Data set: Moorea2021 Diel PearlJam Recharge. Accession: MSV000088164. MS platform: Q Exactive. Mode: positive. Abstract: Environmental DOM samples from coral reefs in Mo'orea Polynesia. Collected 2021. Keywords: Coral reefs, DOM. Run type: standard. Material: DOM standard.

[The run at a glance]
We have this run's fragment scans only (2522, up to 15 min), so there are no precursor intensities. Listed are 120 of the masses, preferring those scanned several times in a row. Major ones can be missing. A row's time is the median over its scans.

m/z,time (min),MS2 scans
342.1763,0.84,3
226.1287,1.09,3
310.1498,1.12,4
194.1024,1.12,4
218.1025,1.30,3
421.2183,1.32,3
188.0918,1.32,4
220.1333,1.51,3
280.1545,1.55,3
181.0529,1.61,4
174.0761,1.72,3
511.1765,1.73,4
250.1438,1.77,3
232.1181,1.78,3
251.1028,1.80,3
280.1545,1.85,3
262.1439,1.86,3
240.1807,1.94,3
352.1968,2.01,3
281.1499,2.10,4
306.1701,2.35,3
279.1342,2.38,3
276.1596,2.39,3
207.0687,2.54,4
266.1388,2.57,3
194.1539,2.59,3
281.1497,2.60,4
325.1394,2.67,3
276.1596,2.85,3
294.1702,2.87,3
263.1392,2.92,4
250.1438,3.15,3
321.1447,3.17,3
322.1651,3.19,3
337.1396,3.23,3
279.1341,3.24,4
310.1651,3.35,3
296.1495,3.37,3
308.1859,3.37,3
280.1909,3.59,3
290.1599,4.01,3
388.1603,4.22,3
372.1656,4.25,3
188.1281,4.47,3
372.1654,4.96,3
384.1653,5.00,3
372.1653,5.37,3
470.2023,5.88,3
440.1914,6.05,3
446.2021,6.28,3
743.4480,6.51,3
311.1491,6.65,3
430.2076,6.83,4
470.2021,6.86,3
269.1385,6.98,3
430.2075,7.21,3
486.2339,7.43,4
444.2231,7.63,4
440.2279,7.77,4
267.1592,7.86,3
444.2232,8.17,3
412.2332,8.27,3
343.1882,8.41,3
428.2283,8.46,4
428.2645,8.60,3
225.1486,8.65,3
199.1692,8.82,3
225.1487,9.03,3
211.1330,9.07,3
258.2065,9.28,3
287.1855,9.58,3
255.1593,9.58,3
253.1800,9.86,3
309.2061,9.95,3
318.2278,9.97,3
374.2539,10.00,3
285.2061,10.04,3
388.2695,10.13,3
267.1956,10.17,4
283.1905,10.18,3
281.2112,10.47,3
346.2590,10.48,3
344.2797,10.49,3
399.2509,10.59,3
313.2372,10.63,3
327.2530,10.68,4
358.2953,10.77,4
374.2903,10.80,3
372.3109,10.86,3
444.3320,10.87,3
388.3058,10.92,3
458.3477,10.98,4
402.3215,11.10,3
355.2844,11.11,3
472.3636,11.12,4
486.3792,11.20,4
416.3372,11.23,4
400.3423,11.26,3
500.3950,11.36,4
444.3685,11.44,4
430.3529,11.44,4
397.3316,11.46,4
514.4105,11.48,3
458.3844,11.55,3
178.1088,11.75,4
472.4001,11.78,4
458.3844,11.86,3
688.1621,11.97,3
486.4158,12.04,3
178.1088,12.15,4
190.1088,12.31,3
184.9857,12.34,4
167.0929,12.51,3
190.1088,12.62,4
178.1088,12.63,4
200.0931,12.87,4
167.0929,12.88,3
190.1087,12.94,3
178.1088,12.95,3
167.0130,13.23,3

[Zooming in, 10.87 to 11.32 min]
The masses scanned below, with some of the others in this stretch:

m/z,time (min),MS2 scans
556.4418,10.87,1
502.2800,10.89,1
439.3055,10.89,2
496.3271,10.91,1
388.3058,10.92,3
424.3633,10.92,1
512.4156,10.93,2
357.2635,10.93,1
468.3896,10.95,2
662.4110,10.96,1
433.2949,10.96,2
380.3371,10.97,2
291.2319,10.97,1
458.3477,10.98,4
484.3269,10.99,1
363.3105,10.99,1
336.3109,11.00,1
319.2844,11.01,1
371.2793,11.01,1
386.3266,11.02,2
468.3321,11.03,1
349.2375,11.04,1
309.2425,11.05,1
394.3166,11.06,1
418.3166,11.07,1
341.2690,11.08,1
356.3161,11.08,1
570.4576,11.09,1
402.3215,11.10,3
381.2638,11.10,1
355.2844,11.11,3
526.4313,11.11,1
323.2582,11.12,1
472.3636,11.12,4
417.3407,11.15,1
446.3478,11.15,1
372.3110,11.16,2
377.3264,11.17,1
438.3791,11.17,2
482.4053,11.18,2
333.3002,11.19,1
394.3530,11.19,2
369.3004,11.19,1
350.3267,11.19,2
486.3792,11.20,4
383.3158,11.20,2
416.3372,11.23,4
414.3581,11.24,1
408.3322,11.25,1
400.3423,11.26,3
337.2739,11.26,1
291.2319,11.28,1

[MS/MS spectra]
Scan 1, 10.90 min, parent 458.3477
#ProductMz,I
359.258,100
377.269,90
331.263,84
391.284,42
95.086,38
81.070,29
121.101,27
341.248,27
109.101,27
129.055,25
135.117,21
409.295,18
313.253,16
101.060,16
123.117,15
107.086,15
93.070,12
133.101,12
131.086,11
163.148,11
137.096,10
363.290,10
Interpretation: Likely formula C25H44O6 ([M+NH4]+, ion C25H48NO6+). Estimated probability 0.98.
Fragment ions: m/z 81.070 C6H9+; m/z 93.070 C7H9+; m/z 95.086 C7H11+; m/z 101.060 C5H9O2+; m/z 107.086 C8H11+; m/z 109.101 C8H13+; m/z 121.101 C9H13+; m/z 123.117 C9H15+; m/z 129.055 C6H9O3+; m/z 131.086 C10H11+; m/z 133.101 C10H13+; m/z 135.117 C10H15+; m/z 137.096 C9H13O+; m/z 163.148 C12H19+; m/z 313.253 C22H33O+; m/z 331.263 C22H35O2+; m/z 341.248 C23H33O2+; m/z 359.258 C23H35O3+; m/z 363.290 C23H39O3+; m/z 377.269 C23H37O4+; m/z 391.284 C24H39O4+; m/z 409.295 C24H41O5+

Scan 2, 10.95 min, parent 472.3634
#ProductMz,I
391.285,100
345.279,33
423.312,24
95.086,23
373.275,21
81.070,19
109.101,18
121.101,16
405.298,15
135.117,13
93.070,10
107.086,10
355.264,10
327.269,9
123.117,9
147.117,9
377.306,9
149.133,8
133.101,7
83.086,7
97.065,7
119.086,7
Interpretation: Likely formula C26H46O6 ([M+NH4]+, ion C26H50NO6+). Estimated probability 0.98.
Fragment ions: m/z 81.070 C6H9+; m/z 83.086 C6H11+; m/z 93.070 C7H9+; m/z 95.086 C7H11+; m/z 97.065 C6H9O+; m/z 107.086 C8H11+; m/z 109.101 C8H13+; m/z 119.086 C9H11+; m/z 121.101 C9H13+; m/z 123.117 C9H15+; m/z 133.101 C10H13+; m/z 135.117 C10H15+; m/z 147.117 C11H15+; m/z 149.133 C11H17+; m/z 327.269 C23H35O+; m/z 345.279 C23H37O2+; m/z 355.264 C24H35O2+; m/z 373.275 C24H37O3+; m/z 377.306 C24H41O3+; m/z 391.285 C24H39O4+; m/z 423.312 C25H43O5+

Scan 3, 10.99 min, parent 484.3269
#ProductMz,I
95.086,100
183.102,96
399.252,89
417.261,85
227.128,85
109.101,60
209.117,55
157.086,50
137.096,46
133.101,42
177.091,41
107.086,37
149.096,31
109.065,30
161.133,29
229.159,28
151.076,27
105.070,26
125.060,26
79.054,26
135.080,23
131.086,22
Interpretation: Likely formula C26H42O7 ([M+NH4]+, ion C26H46NO7+). Estimated probability 0.98.
Fragment ions: m/z 79.054 C6H7+; m/z 95.086 C7H11+; m/z 105.070 C8H9+; m/z 107.086 C8H11+; m/z 109.065 C7H9O+; m/z 109.101 C8H13+; m/z 125.060 C7H9O2+; m/z 131.086 C10H11+; m/z 133.101 C10H13+; m/z 135.080 C9H11O+; m/z 137.096 C9H13O+; m/z 149.096 C10H13O+; m/z 151.076 C9H11O2+; m/z 157.086 C8H13O3+; m/z 161.133 C12H17+; m/z 177.091 C11H13O2+; m/z 183.102 C10H15O3+; m/z 209.117 C12H17O3+; m/z 227.128 C12H19O4+; m/z 229.159 C16H21O+

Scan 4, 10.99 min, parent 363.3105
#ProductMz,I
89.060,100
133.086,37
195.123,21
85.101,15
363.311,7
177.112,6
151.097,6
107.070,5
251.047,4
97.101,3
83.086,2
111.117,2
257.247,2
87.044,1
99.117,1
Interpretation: Composition C20H43O5+; not identified further. Estimated probability 1.00. Class: Organooxygen compounds.
Fragment ions: m/z 85.101 C6H13+; m/z 107.070 C4H11O3+; m/z 151.097 C6H15O4+; m/z 195.123 C8H19O5+; m/z 363.311 C20H43O5+ precursor

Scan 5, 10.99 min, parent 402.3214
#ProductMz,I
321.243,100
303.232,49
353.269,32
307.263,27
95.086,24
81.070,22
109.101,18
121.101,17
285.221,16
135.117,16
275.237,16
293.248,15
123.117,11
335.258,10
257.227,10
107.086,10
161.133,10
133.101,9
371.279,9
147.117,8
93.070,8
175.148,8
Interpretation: Composition C22H44NO5+; not identified further. Estimated probability 1.00.
Fragment ions: m/z 81.070 C6H9+; m/z 93.070 C7H9+; m/z 95.086 C7H11+; m/z 107.086 C8H11+; m/z 109.101 C8H13+; m/z 121.101 C9H13+; m/z 123.117 C9H15+; m/z 133.101 C10H13+; m/z 135.117 C10H15+; m/z 147.117 C11H15+; m/z 161.133 C12H17+; m/z 175.148 C13H19+; m/z 257.227 C19H29+; m/z 275.237 C19H31O+; m/z 285.221 C20H29O+; m/z 293.248 C19H33O2+; m/z 303.232 C20H31O2+; m/z 307.263 C20H35O2+; m/z 321.243 C20H33O3+; m/z 335.258 C21H35O3+; m/z 353.269 C21H37O4+; m/z 371.279 C21H39O5+ (loss of CH5N)

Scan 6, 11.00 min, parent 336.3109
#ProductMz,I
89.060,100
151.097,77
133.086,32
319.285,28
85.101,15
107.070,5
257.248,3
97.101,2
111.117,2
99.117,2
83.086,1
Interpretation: Likely Triethylene Glycol Monododecyl Ether, CCCCCCCCCCCCOCCOCCOCCO or a close isomer (C18H38O4, [M+NH4]+). Estimated probability 0.72. Class: Organooxygen compounds.
Fragment ions: m/z 85.101 C6H13+; m/z 107.070 C4H11O3+; m/z 151.097 C6H15O4+; m/z 319.285 C18H39O4+ (loss of NH3)

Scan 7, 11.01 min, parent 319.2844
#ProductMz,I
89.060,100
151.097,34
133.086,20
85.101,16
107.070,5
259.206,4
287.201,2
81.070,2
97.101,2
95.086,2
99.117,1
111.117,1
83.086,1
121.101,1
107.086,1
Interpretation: Elutes with scan 6, and the two masses fit one molecule, C18H38O4, as [M+NH4]+ there and [M+H]+ here. C18H38O4, [M+H]+: Triethylene Glycol Monododecyl Ether or an isomer (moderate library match). C(CO)OCCOCCOCCCCCCCCCCCC Branching and double-bond position are not determined by this spectrum.
Fragment ions: m/z 85.101 C6H13+; m/z 97.101 C7H13+; m/z 99.117 C7H15+; m/z 107.070 C4H11O3+; m/z 111.117 C8H15+; m/z 151.097 C6H15O4+

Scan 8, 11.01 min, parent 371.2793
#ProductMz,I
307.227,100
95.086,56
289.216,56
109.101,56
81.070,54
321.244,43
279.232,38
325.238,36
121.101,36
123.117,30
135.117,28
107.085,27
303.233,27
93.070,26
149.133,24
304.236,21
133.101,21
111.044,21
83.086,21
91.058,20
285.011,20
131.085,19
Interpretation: Composition C21H39O5+; not identified further. Estimated probability 1.00. Class: Fatty Acyls.
Fragment ions: m/z 81.070 C6H9+; m/z 83.086 C6H11+; m/z 93.070 C7H9+; m/z 95.086 C7H11+; m/z 107.085 C8H11+; m/z 109.101 C8H13+; m/z 111.044 C6H7O2+; m/z 121.101 C9H13+; m/z 123.117 C9H15+; m/z 131.085 C10H11+; m/z 133.101 C10H13+; m/z 135.117 C10H15+; m/z 149.133 C11H17+; m/z 279.232 C18H31O2+ (loss of C3H8O3); m/z 289.216 C19H29O2+; m/z 307.227 C19H31O3+; m/z 321.244 C20H33O3+; m/z 325.238 C19H33O4+ (loss of C2H6O)

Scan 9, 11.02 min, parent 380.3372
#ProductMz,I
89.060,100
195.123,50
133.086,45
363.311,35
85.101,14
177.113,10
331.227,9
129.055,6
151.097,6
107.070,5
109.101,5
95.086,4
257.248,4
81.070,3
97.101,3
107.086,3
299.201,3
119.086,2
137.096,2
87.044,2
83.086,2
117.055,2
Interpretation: Likely 3,6,9,12-Tetraoxatetracosan-1-ol, CCCCCCCCCCCCOCCOCCOCCOCCO or a close isomer (C20H42O5, [M+NH4]+). Estimated probability 0.81. Class: Organooxygen compounds.
Fragment ions: m/z 85.101 C6H13+; m/z 107.070 C4H11O3+; m/z 109.101 C8H13+; m/z 129.055 C6H9O3+; m/z 151.097 C6H15O4+; m/z 195.123 C8H19O5+; m/z 363.311 C20H43O5+ (loss of NH3)

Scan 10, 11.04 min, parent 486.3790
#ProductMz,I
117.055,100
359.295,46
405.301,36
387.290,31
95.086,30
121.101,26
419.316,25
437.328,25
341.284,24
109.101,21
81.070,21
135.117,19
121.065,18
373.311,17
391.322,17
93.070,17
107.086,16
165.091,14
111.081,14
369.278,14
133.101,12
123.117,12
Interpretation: Best ion formula, uncertain: C27H52NO6+. Estimated probability 0.88.
Fragment ions: m/z 81.070 C6H9+; m/z 93.070 C7H9+; m/z 95.086 C7H11+; m/z 107.086 C8H11+; m/z 109.101 C8H13+; m/z 111.081 C7H11O+; m/z 117.055 C5H9O3+; m/z 121.065 C8H9O+; m/z 121.101 C9H13+; m/z 123.117 C9H15+; m/z 133.101 C10H13+; m/z 135.117 C10H15+; m/z 165.091 C10H13O2+; m/z 341.284 C24H37O+; m/z 359.295 C24H39O2+; m/z 369.278 C25H37O2+; m/z 373.311 C25H41O2+; m/z 387.290 C25H39O3+; m/z 391.322 C25H43O3+; m/z 405.301 C25H41O4+; m/z 419.316 C26H43O4+; m/z 437.328 C26H45O5+

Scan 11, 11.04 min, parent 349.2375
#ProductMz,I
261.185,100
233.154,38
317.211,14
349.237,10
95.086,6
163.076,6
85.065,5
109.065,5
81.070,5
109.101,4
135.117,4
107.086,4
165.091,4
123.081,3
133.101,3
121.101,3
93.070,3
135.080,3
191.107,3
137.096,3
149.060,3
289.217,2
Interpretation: Composition C21H33O4+; not identified further. Estimated probability 1.00.
Fragment ions: m/z 81.070 C6H9+; m/z 85.065 C5H9O+; m/z 95.086 C7H11+; m/z 109.065 C7H9O+; m/z 109.101 C8H13+; m/z 135.117 C10H15+; m/z 163.076 C10H11O2+; m/z 233.154 C15H21O2+; m/z 261.185 C17H25O2+ (loss of C4H8O2); m/z 317.211 C20H29O3+ (loss of CH4O); m/z 349.237 C21H33O4+ precursor

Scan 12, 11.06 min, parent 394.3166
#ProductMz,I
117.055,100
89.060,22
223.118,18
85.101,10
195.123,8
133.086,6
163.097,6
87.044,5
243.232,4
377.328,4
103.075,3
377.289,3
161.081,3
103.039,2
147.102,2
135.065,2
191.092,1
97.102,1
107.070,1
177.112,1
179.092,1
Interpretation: Likely formula C20H40O6 ([M+NH4]+, ion C20H44NO6+). Estimated probability 0.99. Class: Carboxylic acids and derivatives.
Fragment ions: m/z 85.101 C6H13+; m/z 87.044 C4H7O2+; m/z 89.060 C4H9O2+; m/z 117.055 C5H9O3+; m/z 133.086 C6H13O3+; m/z 163.097 C7H15O4+; m/z 195.123 C8H19O5+; m/z 223.118 C9H19O6+; m/z 243.232 C15H31O2+
Structure candidates for C20H40O6 [M+NH4]+, most likely first: CCCCCCCCCCCOCCOCCOCCOCC(=O)OC (in silico), p=0.12; none of these, p=0.88

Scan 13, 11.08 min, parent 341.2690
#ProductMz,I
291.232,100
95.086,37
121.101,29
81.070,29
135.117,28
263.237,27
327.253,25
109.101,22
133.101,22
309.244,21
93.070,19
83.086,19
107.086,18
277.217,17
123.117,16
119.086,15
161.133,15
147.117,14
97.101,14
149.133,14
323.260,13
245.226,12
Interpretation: Likely formula C20H36O4 ([M+H]+, ion C20H37O4+). Estimated probability 0.83.
Fragment ions: m/z 81.070 C6H9+; m/z 83.086 C6H11+; m/z 93.070 C7H9+; m/z 95.086 C7H11+; m/z 97.101 C7H13+; m/z 107.086 C8H11+; m/z 109.101 C8H13+; m/z 119.086 C9H11+; m/z 121.101 C9H13+; m/z 123.117 C9H15+; m/z 133.101 C10H13+; m/z 135.117 C10H15+; m/z 147.117 C11H15+; m/z 149.133 C11H17+; m/z 161.133 C12H17+; m/z 245.226 C18H29+; m/z 263.237 C18H31O+ (loss of C2H6O3); m/z 277.217 C18H29O2+; m/z 291.232 C19H31O2+; m/z 327.253 C19H35O4+ (loss of CH2)

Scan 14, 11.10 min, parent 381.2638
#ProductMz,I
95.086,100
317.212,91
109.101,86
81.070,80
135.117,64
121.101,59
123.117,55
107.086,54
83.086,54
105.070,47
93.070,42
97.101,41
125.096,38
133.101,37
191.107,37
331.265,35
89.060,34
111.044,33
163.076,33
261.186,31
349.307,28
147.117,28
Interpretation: Composition C22H37O5+; not identified further. Estimated probability 1.00.
Fragment ions: m/z 81.070 C6H9+; m/z 83.086 C6H11+; m/z 93.070 C7H9+; m/z 95.086 C7H11+; m/z 97.101 C7H13+; m/z 105.070 C8H9+; m/z 107.086 C8H11+; m/z 109.101 C8H13+; m/z 111.044 C6H7O2+; m/z 121.101 C9H13+; m/z 123.117 C9H15+; m/z 125.096 C8H13O+; m/z 133.101 C10H13+; m/z 135.117 C10H15+; m/z 147.117 C11H15+; m/z 163.076 C10H11O2+; m/z 191.107 C12H15O2+; m/z 261.186 C17H25O2+; m/z 317.212 C20H29O3+

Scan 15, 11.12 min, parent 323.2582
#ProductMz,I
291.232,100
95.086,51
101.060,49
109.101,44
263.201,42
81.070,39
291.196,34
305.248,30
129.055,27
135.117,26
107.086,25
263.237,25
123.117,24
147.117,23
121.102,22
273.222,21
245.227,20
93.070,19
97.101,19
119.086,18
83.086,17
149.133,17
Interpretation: Elutes with scan 13, and together they fit one molecule, C20H36O4, as [M+H]+ there and [M+H-H2O]+ here. The ion is then C20H35O3+.
Fragment ions: m/z 81.070 C6H9+; m/z 83.086 C6H11+; m/z 93.070 C7H9+; m/z 95.086 C7H11+; m/z 97.101 C7H13+; m/z 101.060 C5H9O2+; m/z 107.086 C8H11+; m/z 109.101 C8H13+; m/z 119.086 C9H11+; m/z 121.102 C9H13+; m/z 123.117 C9H15+; m/z 129.055 C6H9O3+; m/z 135.117 C10H15+; m/z 147.117 C11H15+; m/z 149.133 C11H17+; m/z 245.227 C18H29+ (loss of C2H6O3); m/z 263.201 C17H27O2+ (loss of C3H8O); m/z 263.237 C18H31O+ (loss of C2H4O2); m/z 273.222 C19H29O+; m/z 291.232 C19H31O2+ (loss of CH4O); m/z 305.248 C20H33O2+ (loss of H2O)

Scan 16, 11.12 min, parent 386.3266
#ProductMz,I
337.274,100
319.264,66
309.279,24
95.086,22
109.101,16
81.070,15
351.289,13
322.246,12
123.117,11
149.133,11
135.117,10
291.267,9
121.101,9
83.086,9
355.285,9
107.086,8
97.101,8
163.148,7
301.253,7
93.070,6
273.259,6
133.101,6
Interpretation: Composition C22H44NO4+; not identified further. Estimated probability 1.00. Class: Fatty Acyls.
Fragment ions: m/z 81.070 C6H9+; m/z 83.086 C6H11+; m/z 93.070 C7H9+; m/z 95.086 C7H11+; m/z 97.101 C7H13+; m/z 107.086 C8H11+; m/z 109.101 C8H13+; m/z 121.101 C9H13+; m/z 123.117 C9H15+; m/z 133.101 C10H13+; m/z 135.117 C10H15+; m/z 149.133 C11H17+; m/z 163.148 C12H19+; m/z 273.259 C20H33+; m/z 301.253 C21H33O+; m/z 309.279 C20H37O2+ (loss of C2H7NO2); m/z 319.264 C21H35O2+; m/z 337.274 C21H37O3+; m/z 351.289 C22H39O3+ (loss of H2O + NH3); m/z 355.285 C21H39O4+ (loss of CH5N)

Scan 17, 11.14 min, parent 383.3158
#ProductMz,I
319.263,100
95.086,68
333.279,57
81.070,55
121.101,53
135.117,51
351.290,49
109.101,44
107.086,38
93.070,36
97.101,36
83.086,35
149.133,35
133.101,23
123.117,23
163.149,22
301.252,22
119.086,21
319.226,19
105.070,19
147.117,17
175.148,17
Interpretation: Likely formula C23H42O4 ([M+H]+, ion C23H43O4+). Estimated probability 0.93. Class: Fatty Acyls.
Fragment ions: m/z 81.070 C6H9+; m/z 83.086 C6H11+; m/z 93.070 C7H9+; m/z 95.086 C7H11+; m/z 97.101 C7H13+; m/z 105.070 C8H9+; m/z 107.086 C8H11+; m/z 109.101 C8H13+; m/z 119.086 C9H11+; m/z 121.101 C9H13+; m/z 123.117 C9H15+; m/z 133.101 C10H13+; m/z 135.117 C10H15+; m/z 147.117 C11H15+; m/z 149.133 C11H17+; m/z 163.149 C12H19+; m/z 175.148 C13H19+; m/z 301.252 C21H33O+; m/z 319.263 C21H35O2+; m/z 333.279 C22H37O2+; m/z 351.290 C22H39O3+ (loss of CH4O)
Structure candidates for C23H42O4 [M+H]+, most likely first: dimethyl henicos-10-enedioate, COC(=O)CCCCCCCCC=CCCCCCCCCCC(=O)OC, p=0.15; none of these, p=0.85

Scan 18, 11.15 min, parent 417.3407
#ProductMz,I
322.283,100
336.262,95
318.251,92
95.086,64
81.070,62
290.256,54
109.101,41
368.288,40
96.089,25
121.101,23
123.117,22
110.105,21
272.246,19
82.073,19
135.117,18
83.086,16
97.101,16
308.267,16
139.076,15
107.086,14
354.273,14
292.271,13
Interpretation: Composition C23H46NO5+; not identified further. The selected precursor is its M+1 isotope peak.

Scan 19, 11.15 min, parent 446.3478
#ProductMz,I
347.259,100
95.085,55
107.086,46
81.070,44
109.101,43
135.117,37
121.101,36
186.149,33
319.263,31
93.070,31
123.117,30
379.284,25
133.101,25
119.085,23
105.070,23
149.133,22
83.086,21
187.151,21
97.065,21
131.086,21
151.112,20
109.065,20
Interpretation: Composition C24H48NO6+; not identified further. Estimated probability 0.99.
Fragment ions: m/z 81.070 C6H9+; m/z 83.086 C6H11+; m/z 93.070 C7H9+; m/z 95.085 C7H11+; m/z 97.065 C6H9O+; m/z 105.070 C8H9+; m/z 107.086 C8H11+; m/z 109.065 C7H9O+; m/z 109.101 C8H13+; m/z 119.085 C9H11+; m/z 121.101 C9H13+; m/z 123.117 C9H15+; m/z 131.086 C10H11+; m/z 133.101 C10H13+; m/z 135.117 C10H15+; m/z 149.133 C11H17+; m/z 151.112 C10H15O+; m/z 186.149 C10H20NO2+; m/z 319.263 C21H35O2+; m/z 347.259 C22H35O3+; m/z 379.284 C23H39O4+

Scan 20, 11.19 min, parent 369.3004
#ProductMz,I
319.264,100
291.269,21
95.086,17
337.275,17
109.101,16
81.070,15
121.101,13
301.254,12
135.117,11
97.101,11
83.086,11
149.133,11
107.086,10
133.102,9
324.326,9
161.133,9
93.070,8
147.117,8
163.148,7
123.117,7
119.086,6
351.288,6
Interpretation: Likely formula C22H40O4 ([M+H]+, ion C22H41O4+). Estimated probability 0.87. Class: Fatty Acyls.
Fragment ions: m/z 81.070 C6H9+; m/z 83.086 C6H11+; m/z 93.070 C7H9+; m/z 95.086 C7H11+; m/z 97.101 C7H13+; m/z 107.086 C8H11+; m/z 109.101 C8H13+; m/z 119.086 C9H11+; m/z 121.101 C9H13+; m/z 123.117 C9H15+; m/z 133.102 C10H13+; m/z 135.117 C10H15+; m/z 147.117 C11H15+; m/z 149.133 C11H17+; m/z 161.133 C12H17+; m/z 163.148 C12H19+; m/z 291.269 C20H35O+ (loss of C2H6O3); m/z 301.254 C21H33O+; m/z 319.264 C21H35O2+; m/z 337.275 C21H37O3+ (loss of CH4O)

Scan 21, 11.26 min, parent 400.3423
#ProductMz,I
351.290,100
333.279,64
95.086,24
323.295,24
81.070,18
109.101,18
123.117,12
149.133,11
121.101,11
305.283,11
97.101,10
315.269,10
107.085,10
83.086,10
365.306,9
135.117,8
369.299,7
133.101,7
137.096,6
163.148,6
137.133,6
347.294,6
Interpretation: Elutes with scan 17, and the two masses fit one molecule, C23H42O4, as [M+H]+ there and [M+NH4]+ here. That would make the ion C23H46NO4+.
Fragment ions: m/z 81.070 C6H9+; m/z 83.086 C6H11+; m/z 95.086 C7H11+; m/z 97.101 C7H13+; m/z 107.085 C8H11+; m/z 109.101 C8H13+; m/z 121.101 C9H13+; m/z 123.117 C9H15+; m/z 133.101 C10H13+; m/z 135.117 C10H15+; m/z 137.096 C9H13O+; m/z 137.133 C10H17+; m/z 149.133 C11H17+; m/z 163.148 C12H19+; m/z 315.269 C22H35O+; m/z 323.295 C21H39O2+ (loss of C2H7NO2); m/z 333.279 C22H37O2+; m/z 351.290 C22H39O3+; m/z 365.306 C23H41O3+ (loss of H2O + NH3); m/z 369.299 C22H41O4+ (loss of CH5N)

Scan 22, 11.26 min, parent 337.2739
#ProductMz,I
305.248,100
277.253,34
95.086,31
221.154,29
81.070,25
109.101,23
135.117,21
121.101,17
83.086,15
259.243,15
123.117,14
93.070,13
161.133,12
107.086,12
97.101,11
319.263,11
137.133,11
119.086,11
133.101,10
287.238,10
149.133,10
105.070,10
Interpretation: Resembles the [M+H]+ spectrum of Imbricatolic Acid (C=C1CCC2C(C)(C(=O)O)CCCC2(C)C1CCC(C)CCO, m/z 323.2581); the precursor differs by +CH2. So [M+H]+ of C21H36O3. The formula is firmer than the structure.
Fragment ions: m/z 81.070 C6H9+; m/z 83.086 C6H11+; m/z 93.070 C7H9+; m/z 95.086 C7H11+; m/z 97.101 C7H13+; m/z 105.070 C8H9+; m/z 107.086 C8H11+; m/z 109.101 C8H13+; m/z 119.086 C9H11+; m/z 121.101 C9H13+; m/z 123.117 C9H15+; m/z 133.101 C10H13+; m/z 135.117 C10H15+; m/z 137.133 C10H17+; m/z 149.133 C11H17+; m/z 161.133 C12H17+; m/z 259.243 C19H31+ (loss of C2H6O3); m/z 277.253 C19H33O+ (loss of C2H4O2); m/z 305.248 C20H33O2+ (loss of CH4O); m/z 319.263 C21H35O2+ (loss of H2O)

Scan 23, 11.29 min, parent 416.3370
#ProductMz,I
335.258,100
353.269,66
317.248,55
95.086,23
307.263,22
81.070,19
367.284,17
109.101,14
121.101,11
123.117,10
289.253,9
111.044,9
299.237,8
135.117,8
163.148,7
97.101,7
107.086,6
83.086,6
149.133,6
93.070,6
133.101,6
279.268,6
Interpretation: Likely formula C23H42O5 ([M+NH4]+, ion C23H46NO5+). Estimated probability 0.99.
Fragment ions: m/z 81.070 C6H9+; m/z 83.086 C6H11+; m/z 93.070 C7H9+; m/z 95.086 C7H11+; m/z 97.101 C7H13+; m/z 107.086 C8H11+; m/z 109.101 C8H13+; m/z 111.044 C6H7O2+; m/z 121.101 C9H13+; m/z 123.117 C9H15+; m/z 133.101 C10H13+; m/z 135.117 C10H15+; m/z 149.133 C11H17+; m/z 163.148 C12H19+; m/z 279.268 C19H35O+; m/z 289.253 C20H33O+; m/z 299.237 C21H31O+; m/z 307.263 C20H35O2+; m/z 317.248 C21H33O2+; m/z 335.258 C21H35O3+; m/z 353.269 C21H37O4+; m/z 367.284 C22H39O4+

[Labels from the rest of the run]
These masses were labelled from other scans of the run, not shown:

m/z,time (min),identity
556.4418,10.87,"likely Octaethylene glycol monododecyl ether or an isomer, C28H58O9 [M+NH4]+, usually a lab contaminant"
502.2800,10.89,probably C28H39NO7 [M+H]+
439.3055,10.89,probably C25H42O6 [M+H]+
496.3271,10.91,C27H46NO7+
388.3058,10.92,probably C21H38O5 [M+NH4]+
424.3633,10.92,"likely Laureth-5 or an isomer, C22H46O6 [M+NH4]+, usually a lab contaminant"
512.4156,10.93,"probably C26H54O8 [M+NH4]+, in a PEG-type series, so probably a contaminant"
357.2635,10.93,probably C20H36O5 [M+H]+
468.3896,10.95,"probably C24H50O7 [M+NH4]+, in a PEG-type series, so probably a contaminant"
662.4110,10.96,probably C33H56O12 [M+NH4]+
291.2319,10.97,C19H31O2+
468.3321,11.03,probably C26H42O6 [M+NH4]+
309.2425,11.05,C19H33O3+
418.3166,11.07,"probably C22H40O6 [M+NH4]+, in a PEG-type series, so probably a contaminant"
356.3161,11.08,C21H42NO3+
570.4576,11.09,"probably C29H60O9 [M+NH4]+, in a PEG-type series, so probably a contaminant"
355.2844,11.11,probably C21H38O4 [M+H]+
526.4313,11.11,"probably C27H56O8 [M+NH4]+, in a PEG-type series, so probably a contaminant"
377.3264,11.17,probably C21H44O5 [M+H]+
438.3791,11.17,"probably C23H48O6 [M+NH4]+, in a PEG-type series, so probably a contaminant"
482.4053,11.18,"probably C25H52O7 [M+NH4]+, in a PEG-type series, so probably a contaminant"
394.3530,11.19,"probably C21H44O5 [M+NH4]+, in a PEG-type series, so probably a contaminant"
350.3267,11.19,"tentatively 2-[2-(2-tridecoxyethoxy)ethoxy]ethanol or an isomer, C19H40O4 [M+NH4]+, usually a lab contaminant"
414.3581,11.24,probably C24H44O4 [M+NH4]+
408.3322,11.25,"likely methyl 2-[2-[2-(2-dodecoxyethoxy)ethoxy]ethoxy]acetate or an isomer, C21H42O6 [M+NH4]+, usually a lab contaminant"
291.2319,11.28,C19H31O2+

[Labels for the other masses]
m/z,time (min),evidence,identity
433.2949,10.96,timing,probably [M+H-H2O]+ of the molecule that gives 468.3321 (C26H42O6)
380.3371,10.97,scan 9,"likely 3,6,9,12-Tetraoxatetracosan-1-ol or an isomer, C20H42O5 [M+NH4]+, usually a lab contaminant"
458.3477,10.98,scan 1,probably C25H44O6 [M+NH4]+
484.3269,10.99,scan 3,probably C26H42O7 [M+NH4]+
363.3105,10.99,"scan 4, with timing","probably [M+H]+ of the molecule that gives 380.3371 (likely 3,6,9,12-Tetraoxatetracosan-1-ol or an isomer), usually a lab contaminant"
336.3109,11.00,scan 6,"likely Triethylene Glycol Monododecyl Ether or an isomer, C18H38O4 [M+NH4]+, usually a lab contaminant"
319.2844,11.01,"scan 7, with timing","probably [M+H]+ of the molecule that gives 336.3109 (likely Triethylene Glycol Monododecyl Ether or an isomer), usually a lab contaminant"
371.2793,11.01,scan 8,C21H39O5+
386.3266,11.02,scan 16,C22H44NO4+
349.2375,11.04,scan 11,C21H33O4+
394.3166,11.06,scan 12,probably C20H40O6 [M+NH4]+
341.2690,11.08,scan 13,probably C20H36O4 [M+H]+
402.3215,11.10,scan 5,C22H44NO5+
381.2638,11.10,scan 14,C22H37O5+
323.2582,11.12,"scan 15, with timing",probably [M+H-H2O]+ of the molecule that gives 341.2690 (C20H36O4)
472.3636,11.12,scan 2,probably C26H46O6 [M+NH4]+
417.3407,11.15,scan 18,perhaps an isotope peak of C23H46NO5+
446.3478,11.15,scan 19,C24H48NO6+
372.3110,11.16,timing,probably [M+NH4]+ of the molecule that gives 355.2844 (C21H38O4)
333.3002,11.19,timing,"probably [M+H]+ of the molecule that gives 350.3267 (tentatively 2-[2-(2-tridecoxyethoxy)ethoxy]ethanol or an isomer), usually a lab contaminant"
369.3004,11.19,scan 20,probably C22H40O4 [M+H]+
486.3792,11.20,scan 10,tentatively C27H52NO6+
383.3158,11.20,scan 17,probably C23H42O4 [M+H]+
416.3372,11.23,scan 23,probably C23H42O5 [M+NH4]+
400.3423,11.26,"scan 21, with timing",probably [M+NH4]+ of the molecule that gives 383.3158 (C23H42O4)
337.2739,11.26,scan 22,probably C21H36O3 [M+H]+

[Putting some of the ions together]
- At 10.97 min, 2 masses probably come from one molecule, likely 3,6,9,12-Tetraoxatetracosan-1-ol or an isomer (C20H42O5), usually a lab contaminant: 380.3371 [M+NH4]+ and 363.3105 [M+H]+.
- At 11.00 min, 2 masses probably come from one molecule, likely Triethylene Glycol Monododecyl Ether or an isomer (C18H38O4), usually a lab contaminant: 336.3109 [M+NH4]+ and 319.2844 [M+H]+.
- At 11.03 min, 2 masses probably come from one molecule, C26H42O6: 468.3321 [M+NH4]+ and 433.2949 [M+H-H2O]+.
- At 11.08 min, 2 masses probably come from one molecule, C20H36O4: 341.2690 [M+H]+ and 323.2582 [M+H-H2O]+.
- At 11.11 min, 2 masses probably come from one molecule, C21H38O4: 355.2844 [M+H]+ and 372.3110 [M+NH4]+.
- At 11.19 min, 2 masses probably come from one molecule, tentatively 2-[2-(2-tridecoxyethoxy)ethoxy]ethanol or an isomer (C19H40O4), usually a lab contaminant: 350.3267 [M+NH4]+ and 333.3002 [M+H]+.
- At 11.20 min, 2 masses probably come from one molecule, C23H42O4: 383.3158 [M+H]+ and 400.3423 [M+NH4]+.